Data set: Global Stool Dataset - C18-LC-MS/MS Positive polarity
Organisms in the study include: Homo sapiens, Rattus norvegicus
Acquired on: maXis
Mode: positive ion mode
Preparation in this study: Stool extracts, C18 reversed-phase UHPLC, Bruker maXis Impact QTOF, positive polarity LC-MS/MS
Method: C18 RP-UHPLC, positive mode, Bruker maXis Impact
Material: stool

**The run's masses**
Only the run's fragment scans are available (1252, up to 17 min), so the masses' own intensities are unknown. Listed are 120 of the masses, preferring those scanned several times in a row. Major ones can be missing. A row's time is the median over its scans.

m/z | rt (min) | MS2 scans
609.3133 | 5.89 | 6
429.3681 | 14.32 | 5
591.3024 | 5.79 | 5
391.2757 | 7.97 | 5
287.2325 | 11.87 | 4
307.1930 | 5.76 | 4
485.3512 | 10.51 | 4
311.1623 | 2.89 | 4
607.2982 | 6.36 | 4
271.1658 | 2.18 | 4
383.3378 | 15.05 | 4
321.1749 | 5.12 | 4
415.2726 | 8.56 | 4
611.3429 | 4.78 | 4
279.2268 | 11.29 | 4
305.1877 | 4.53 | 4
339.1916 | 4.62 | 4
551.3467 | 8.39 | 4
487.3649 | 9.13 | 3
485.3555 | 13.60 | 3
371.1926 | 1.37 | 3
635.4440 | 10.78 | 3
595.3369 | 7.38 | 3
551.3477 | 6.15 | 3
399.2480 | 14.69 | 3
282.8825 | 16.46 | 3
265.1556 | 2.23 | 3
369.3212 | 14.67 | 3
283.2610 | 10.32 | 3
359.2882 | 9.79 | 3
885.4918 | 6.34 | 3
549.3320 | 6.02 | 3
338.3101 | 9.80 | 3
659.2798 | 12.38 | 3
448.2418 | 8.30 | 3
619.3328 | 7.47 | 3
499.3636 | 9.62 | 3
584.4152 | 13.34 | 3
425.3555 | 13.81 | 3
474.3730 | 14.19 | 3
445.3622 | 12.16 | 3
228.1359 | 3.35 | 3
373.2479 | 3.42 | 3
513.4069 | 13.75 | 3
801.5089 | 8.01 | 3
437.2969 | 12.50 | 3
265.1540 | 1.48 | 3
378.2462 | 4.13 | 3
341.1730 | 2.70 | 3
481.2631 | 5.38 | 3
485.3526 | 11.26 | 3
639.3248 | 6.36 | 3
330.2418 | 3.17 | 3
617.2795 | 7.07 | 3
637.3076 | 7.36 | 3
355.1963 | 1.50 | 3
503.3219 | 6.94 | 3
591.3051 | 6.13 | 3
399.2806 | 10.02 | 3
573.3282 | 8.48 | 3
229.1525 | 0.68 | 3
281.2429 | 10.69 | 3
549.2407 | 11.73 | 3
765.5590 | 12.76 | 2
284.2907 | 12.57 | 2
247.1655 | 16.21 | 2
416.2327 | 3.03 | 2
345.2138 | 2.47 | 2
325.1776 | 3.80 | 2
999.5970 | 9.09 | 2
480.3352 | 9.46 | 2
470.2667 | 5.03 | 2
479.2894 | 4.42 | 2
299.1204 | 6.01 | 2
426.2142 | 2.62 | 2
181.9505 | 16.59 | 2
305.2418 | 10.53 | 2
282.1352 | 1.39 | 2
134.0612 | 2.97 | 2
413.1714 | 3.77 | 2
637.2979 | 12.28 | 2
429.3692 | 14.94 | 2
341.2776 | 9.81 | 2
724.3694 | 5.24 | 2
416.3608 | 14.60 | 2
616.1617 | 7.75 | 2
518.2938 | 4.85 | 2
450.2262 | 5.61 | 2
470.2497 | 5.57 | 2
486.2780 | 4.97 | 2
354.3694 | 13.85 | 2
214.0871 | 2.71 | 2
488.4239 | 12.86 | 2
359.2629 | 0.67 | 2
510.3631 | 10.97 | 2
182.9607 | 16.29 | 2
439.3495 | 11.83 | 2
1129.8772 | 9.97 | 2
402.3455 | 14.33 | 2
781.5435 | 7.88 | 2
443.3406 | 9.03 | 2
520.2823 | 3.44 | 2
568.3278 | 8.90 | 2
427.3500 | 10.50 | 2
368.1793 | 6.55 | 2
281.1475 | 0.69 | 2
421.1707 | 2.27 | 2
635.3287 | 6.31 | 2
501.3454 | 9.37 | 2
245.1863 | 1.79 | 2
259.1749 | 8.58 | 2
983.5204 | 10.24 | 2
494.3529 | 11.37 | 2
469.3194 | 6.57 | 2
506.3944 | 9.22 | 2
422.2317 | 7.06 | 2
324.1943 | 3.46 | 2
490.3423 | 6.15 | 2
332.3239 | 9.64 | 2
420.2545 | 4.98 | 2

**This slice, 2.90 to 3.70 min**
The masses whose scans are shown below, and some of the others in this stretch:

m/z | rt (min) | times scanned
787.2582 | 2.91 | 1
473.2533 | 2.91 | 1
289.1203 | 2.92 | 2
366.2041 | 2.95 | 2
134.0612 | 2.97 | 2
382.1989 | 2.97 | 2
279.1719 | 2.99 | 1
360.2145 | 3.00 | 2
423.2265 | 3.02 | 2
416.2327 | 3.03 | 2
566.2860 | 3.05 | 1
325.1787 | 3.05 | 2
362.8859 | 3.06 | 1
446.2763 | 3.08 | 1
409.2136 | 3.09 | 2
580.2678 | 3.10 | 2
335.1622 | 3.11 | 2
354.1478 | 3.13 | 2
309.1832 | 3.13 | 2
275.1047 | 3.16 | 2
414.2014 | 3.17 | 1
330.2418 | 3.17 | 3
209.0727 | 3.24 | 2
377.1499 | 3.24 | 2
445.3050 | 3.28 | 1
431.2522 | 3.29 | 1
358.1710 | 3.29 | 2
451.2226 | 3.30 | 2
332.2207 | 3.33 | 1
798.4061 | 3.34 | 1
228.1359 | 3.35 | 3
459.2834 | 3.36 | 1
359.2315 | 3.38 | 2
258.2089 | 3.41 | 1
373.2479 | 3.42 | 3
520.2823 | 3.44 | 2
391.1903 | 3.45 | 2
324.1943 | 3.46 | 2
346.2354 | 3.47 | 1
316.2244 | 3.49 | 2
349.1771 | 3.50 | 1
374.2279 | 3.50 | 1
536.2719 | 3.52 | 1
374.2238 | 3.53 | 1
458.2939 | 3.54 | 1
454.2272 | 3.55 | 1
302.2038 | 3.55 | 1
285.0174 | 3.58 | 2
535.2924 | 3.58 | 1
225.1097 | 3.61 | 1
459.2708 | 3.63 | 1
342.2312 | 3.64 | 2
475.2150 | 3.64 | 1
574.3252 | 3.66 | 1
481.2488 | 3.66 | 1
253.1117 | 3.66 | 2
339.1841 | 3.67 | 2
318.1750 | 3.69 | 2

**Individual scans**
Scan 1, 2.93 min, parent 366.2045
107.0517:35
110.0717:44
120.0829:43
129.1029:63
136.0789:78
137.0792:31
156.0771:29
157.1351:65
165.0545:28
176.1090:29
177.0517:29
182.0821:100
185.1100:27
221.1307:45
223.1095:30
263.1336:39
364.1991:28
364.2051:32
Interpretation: Ion formula probably C18H28N3O5+. A better scan would help confirm this.

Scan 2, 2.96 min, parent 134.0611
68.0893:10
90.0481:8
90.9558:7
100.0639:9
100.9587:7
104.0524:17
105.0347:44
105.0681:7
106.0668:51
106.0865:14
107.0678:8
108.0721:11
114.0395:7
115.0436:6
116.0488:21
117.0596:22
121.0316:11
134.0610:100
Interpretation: Composition C8H8NO+; not identified further. A better scan would help confirm this.

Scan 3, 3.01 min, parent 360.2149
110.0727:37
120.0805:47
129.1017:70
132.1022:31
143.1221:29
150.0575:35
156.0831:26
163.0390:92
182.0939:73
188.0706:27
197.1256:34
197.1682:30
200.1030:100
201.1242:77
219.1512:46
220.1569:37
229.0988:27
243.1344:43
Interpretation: Ion formula probably C16H30N3O6+. A better scan would help confirm this. Confidence 0.82.
Peaks: 120.0805 C8H10N+ | 129.1017 C6H13N2O+ | 132.1022 C6H14NO2+ | 163.0390 C9H7O3+ | 188.0706 C11H10NO2+ | 200.1030 C8H14N3O3+ | 201.1242 C9H17N2O3+ | 243.1344 C11H19N2O4+

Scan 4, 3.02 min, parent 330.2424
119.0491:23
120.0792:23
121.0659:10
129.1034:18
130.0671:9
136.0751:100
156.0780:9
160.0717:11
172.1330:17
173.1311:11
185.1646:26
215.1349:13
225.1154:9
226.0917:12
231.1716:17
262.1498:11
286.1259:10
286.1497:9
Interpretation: Ion formula probably C21H32NO2+. Confidence 0.83.
Peaks: 119.0491 C8H7O+ | 120.0792 C8H10N+ | 121.0659 C8H9O+ | 136.0751 C8H10NO+ | 172.1330 C9H18NO2+ | 173.1311 C13H17+

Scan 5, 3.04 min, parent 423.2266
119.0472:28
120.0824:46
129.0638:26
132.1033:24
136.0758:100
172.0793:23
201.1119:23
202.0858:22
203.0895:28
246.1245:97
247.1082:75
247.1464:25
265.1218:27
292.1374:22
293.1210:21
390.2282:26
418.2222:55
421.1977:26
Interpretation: No confident match or formula.

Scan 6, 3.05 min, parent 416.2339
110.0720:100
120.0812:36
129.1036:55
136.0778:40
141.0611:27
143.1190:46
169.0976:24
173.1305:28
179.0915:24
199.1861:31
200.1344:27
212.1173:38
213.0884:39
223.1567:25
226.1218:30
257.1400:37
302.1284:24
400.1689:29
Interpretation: By mass alone: 120.0812 C8H10N+.

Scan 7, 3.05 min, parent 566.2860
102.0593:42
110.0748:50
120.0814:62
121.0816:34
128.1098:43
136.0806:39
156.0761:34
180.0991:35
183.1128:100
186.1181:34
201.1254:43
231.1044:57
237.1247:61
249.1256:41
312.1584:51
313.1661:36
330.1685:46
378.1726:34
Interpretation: By mass alone: 120.0814 C8H10N+.

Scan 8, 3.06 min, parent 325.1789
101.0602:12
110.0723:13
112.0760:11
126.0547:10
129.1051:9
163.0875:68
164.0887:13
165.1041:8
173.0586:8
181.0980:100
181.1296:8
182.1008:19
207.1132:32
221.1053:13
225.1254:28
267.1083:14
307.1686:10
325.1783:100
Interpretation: Neutral losses: H2O to 307.1686.

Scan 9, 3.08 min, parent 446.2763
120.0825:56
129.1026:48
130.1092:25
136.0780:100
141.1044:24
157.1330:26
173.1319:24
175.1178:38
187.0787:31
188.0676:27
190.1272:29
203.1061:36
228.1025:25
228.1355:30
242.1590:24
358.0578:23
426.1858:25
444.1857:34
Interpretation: By mass alone: 173.1319 C13H17+, 129.1026 C6H13N2O+.

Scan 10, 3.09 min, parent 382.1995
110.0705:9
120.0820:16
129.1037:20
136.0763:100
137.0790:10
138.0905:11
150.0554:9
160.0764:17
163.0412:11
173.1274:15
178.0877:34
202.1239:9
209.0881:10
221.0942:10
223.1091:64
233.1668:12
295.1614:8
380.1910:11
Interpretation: Ion formula probably C18H28N3O6+. A better scan would help confirm this.

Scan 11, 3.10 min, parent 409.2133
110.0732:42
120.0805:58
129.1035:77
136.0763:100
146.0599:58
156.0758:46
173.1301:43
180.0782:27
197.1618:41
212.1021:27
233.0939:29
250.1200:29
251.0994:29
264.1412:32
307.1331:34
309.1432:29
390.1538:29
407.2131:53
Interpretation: By mass alone: 136.0763 C8H10NO+, 120.0805 C8H10N+.

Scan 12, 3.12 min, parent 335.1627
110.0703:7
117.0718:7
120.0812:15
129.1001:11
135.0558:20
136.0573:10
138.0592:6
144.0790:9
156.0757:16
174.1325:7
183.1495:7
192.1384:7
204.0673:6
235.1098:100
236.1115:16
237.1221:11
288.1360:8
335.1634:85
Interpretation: By mass alone: 120.0812 C8H10N+.

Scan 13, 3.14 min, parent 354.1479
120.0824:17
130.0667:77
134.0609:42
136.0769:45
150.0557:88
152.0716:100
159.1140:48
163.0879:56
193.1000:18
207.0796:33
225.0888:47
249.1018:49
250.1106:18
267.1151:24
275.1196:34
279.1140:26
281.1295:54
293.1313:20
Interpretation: Ion C19H20N3O4+, likely [M+H]+ of C19H19N3O4; structure open. Confidence 0.84.
Structure candidates for C19H19N3O4 [M+H]+, most likely first: Cc1ncc(CO)c(C2NC(C(=O)O)Cc3c2[nH]c2ccccc32)c1O 46% | Cc1ncc(CO)c(C=NC(Cc2c[nH]c3ccccc23)C(=O)O)c1O 9% | O=C(O)C1=CC(=CC=NC(Cc2c[nH]c3ccccc23)C(=O)O)CCN1 3% | other 42%
Peaks: 134.0609 C8H8NO+ | 150.0557 C8H8NO2+ | 152.0716 C8H10NO2+ | 193.1000 C15H13+ | 207.0796 C15H11O+ | 249.1018 C16H13N2O+ | 279.1140 C17H15N2O2+ | 281.1295 C17H17N2O2+

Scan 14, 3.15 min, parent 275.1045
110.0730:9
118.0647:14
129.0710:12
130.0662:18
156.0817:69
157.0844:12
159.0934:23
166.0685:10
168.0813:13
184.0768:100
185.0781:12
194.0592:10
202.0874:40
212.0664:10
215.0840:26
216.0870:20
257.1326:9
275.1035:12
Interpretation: Neutral losses: C2H4O2 to 215.0840. By mass alone: 118.0647 C8H8N+.

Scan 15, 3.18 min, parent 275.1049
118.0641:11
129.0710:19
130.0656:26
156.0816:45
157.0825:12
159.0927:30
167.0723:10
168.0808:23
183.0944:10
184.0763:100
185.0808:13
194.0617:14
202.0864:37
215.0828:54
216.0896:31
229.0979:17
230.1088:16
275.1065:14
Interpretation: Neutral losses: CH2O2 to 229.0979, C2H4O2 to 215.0828. By mass alone: 156.0816 C11H10N+, 130.0656 C9H8N+.

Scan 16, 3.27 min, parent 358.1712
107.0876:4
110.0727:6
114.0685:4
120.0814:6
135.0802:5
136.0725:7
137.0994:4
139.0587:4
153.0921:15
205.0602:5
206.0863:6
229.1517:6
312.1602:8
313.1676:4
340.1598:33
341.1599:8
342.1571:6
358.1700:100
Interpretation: Neutral losses: H2O to 340.1598. By mass alone: 120.0814 C8H10N+.

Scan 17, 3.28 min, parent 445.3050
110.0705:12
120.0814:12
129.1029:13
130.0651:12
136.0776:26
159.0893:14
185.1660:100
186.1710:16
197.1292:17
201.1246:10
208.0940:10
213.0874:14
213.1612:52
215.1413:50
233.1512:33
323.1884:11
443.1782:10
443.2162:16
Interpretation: Ion formula probably C21H41N4O6+. A better scan would help confirm this.

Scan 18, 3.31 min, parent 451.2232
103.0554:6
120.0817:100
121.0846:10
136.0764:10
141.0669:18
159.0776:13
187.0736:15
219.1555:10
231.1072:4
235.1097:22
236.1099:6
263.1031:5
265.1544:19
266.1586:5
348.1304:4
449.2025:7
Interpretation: By mass alone: 136.0764 C8H10NO+, 120.0817 C8H10N+.

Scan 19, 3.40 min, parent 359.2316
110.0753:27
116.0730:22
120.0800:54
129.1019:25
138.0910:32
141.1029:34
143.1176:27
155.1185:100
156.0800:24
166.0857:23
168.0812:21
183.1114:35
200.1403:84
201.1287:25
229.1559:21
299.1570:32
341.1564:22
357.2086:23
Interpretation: Ion formula probably C16H31N4O5+. A better scan would help confirm this. Confidence 0.55.
Peaks: 120.0800 C8H10N+ | 129.1019 C6H13N2O+ | 138.0910 C8H12NO+ | 141.1029 C7H13N2O+ | 143.1176 C7H15N2O+ | 155.1185 C8H15N2O+ | 156.0800 C11H10N+ | 166.0857 C9H12NO2+ | 168.0812 C12H10N+ | 183.1114 C9H15N2O2+ | 229.1559 C11H21N2O3+ | 299.1570 C14H23N2O5+

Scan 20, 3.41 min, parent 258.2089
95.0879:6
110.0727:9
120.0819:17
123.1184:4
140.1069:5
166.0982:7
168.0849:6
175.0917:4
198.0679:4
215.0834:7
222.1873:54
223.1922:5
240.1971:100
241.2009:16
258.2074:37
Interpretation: Neutral losses: H2O to 240.1971, 2 H2O to 222.1873.

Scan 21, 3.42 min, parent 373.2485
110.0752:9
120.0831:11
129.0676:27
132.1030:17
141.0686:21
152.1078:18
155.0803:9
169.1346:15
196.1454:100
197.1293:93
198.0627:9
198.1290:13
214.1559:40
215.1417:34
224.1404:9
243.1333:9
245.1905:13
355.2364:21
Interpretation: Formula candidates: C22H33N2O3+ 0.84. Top candidate: [M+H]+ of C22H32N2O3. Under C22H33N2O3+: assigned ions: 355.2364 C22H31N2O2+, 245.1905 C17H25O+, 215.1417 C15H19O+, 197.1293 C10H17N2O2+, 155.0803 C7H11N2O2+, 152.1078 C9H14NO+, 141.0686 C11H9+. Neutral losses: H2O to 355.2364.

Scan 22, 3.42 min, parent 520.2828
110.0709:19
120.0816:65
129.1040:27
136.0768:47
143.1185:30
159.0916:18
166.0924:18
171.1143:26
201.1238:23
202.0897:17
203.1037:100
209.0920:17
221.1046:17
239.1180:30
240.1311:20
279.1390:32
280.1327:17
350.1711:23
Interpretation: By mass alone: 143.1185 C7H15N2O+, 120.0816 C8H10N+.

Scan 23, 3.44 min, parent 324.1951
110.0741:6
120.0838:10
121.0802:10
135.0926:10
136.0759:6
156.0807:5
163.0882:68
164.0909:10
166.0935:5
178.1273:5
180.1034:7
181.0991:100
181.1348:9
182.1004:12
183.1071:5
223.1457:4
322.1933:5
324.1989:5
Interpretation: Ion formula probably C21H26NO2+. Much of the strong signal is not assigned to this ion.

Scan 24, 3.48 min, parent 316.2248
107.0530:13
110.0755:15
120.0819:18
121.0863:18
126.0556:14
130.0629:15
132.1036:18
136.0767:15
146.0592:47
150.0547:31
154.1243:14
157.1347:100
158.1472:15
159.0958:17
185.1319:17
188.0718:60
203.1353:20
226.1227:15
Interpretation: Ion formula probably C15H30N3O4+. A better scan would help confirm this.

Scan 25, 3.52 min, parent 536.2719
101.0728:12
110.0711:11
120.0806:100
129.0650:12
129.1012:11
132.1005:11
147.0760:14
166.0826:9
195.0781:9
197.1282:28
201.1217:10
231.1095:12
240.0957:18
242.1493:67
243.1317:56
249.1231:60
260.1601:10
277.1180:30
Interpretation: By mass alone: 120.0806 C8H10N+.

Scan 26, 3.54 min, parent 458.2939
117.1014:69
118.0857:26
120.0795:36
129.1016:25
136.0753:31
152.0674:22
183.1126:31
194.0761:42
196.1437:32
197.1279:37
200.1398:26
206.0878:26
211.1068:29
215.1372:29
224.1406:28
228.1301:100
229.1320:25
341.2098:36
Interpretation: Ion C21H40N5O6+, likely [M+H]+ of C21H39N5O6; structure open. A better scan would help confirm this. Confidence 0.84.
Peaks: 117.1014 C5H13N2O+ | 118.0857 C5H12NO2+ | 120.0795 C8H10N+ | 129.1016 C6H13N2O+ | 136.0753 C8H10NO+ | 183.1126 C9H15N2O2+ | 194.0761 C5H12N3O5+ | 196.1437 C10H18N3O+ | 197.1279 C10H17N2O2+ | 200.1398 C9H18N3O2+ | 206.0878 C5H12N5O4+ | 211.1068 C10H15N2O3+ | 228.1301 C5H18N5O5+

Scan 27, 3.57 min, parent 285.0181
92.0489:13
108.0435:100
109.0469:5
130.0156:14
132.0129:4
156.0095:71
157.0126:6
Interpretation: Likely Sulfachloropyridazine, Nc1ccc(S(=O)(=O)Nc2ccc(Cl)nn2)cc1 (C10H9ClN4O2S, [M+H]+). Confidence 0.82.
Structure candidates for C10H9ClN4O2S [M+H]+, most likely first: Sulfachloropyridazine, Nc1ccc(S(=O)(=O)Nc2ccc(Cl)nn2)cc1 82% | Sulfaclozine, Nc1ccc(S(=O)(=O)Nc2cncc(Cl)n2)cc1 5% | other 13%
Peaks: 92.0489 C6H6N+ (*c1ccc(N)cc1) | 108.0435 C6H6NO+ | 130.0156 C4H5ClN3+ (*Nc1ccc(Cl)nn1)

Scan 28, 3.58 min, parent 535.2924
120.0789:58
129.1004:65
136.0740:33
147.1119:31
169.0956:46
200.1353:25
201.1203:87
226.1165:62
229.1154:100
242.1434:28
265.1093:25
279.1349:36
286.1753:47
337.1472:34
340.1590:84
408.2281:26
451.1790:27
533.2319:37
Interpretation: By mass alone: 147.1119 C6H15N2O2+.

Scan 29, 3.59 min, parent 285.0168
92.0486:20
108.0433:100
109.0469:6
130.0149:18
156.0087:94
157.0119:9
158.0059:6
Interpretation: Formula candidates: C10H9N2O6S+ 0.57. Top candidate: [M+H]+ of C10H8N2O6S. Under C10H9N2O6S+: assigned ions: 108.0433 C6H6NO+, 92.0486 C6H6N+.

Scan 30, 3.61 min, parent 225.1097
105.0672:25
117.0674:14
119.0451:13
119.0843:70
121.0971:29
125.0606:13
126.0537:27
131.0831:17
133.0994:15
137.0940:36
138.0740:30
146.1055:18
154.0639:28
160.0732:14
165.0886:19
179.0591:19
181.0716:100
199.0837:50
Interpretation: Neutral losses: C2H4O2 to 165.0886.

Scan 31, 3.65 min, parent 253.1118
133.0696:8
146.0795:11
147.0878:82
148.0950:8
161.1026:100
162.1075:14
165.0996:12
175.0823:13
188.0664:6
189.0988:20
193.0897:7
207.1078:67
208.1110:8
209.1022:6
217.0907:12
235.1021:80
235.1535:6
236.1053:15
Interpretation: Neutral losses: H2O to 235.1021, 2 H2O to 217.0907.

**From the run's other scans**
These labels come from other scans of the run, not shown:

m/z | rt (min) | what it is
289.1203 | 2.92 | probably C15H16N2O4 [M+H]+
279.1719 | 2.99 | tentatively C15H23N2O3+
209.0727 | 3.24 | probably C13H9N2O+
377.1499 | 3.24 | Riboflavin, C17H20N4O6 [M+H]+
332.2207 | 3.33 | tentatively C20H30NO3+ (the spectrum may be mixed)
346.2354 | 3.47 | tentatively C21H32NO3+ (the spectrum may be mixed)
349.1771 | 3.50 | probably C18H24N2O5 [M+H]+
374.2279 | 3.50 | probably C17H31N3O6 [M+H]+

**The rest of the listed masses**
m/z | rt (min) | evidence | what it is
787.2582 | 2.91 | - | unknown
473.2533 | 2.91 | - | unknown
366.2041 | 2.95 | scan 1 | tentatively C18H28N3O5+
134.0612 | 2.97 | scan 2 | probably C8H8NO+
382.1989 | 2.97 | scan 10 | tentatively C18H28N3O6+
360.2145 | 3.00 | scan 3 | tentatively C16H30N3O6+
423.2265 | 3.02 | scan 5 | unknown
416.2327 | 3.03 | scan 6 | unknown
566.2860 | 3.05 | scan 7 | unknown
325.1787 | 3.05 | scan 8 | unknown
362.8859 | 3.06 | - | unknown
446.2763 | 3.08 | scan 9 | unknown
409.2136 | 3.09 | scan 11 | unknown
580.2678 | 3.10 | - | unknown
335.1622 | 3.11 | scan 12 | unknown
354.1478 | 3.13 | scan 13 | probably C19H19N3O4 [M+H]+
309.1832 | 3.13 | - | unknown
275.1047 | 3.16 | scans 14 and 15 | unknown
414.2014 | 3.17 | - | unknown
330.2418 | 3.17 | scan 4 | tentatively C21H32NO2+
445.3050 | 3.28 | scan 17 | tentatively C21H41N4O6+
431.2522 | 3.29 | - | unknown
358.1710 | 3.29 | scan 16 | unknown
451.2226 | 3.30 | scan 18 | unknown
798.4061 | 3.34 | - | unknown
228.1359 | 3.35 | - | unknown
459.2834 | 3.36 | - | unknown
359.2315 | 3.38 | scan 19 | tentatively C16H31N4O5+
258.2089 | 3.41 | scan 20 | unknown
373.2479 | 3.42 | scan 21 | unknown
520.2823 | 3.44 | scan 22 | unknown
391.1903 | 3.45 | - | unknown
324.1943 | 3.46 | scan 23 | tentatively C21H26NO2+ (the spectrum may be mixed)
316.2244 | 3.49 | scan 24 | tentatively C15H30N3O4+
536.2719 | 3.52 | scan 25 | unknown
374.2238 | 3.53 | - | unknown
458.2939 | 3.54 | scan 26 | probably C21H39N5O6 [M+H]+
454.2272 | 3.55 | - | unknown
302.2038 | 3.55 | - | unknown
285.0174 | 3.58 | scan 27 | likely Sulfachloropyridazine, C10H9ClN4O2S [M+H]+, often an added standard
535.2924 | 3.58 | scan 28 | unknown
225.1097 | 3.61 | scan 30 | unknown
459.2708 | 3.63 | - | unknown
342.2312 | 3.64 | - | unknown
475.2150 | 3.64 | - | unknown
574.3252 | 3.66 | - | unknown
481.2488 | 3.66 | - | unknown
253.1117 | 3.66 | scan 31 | unknown
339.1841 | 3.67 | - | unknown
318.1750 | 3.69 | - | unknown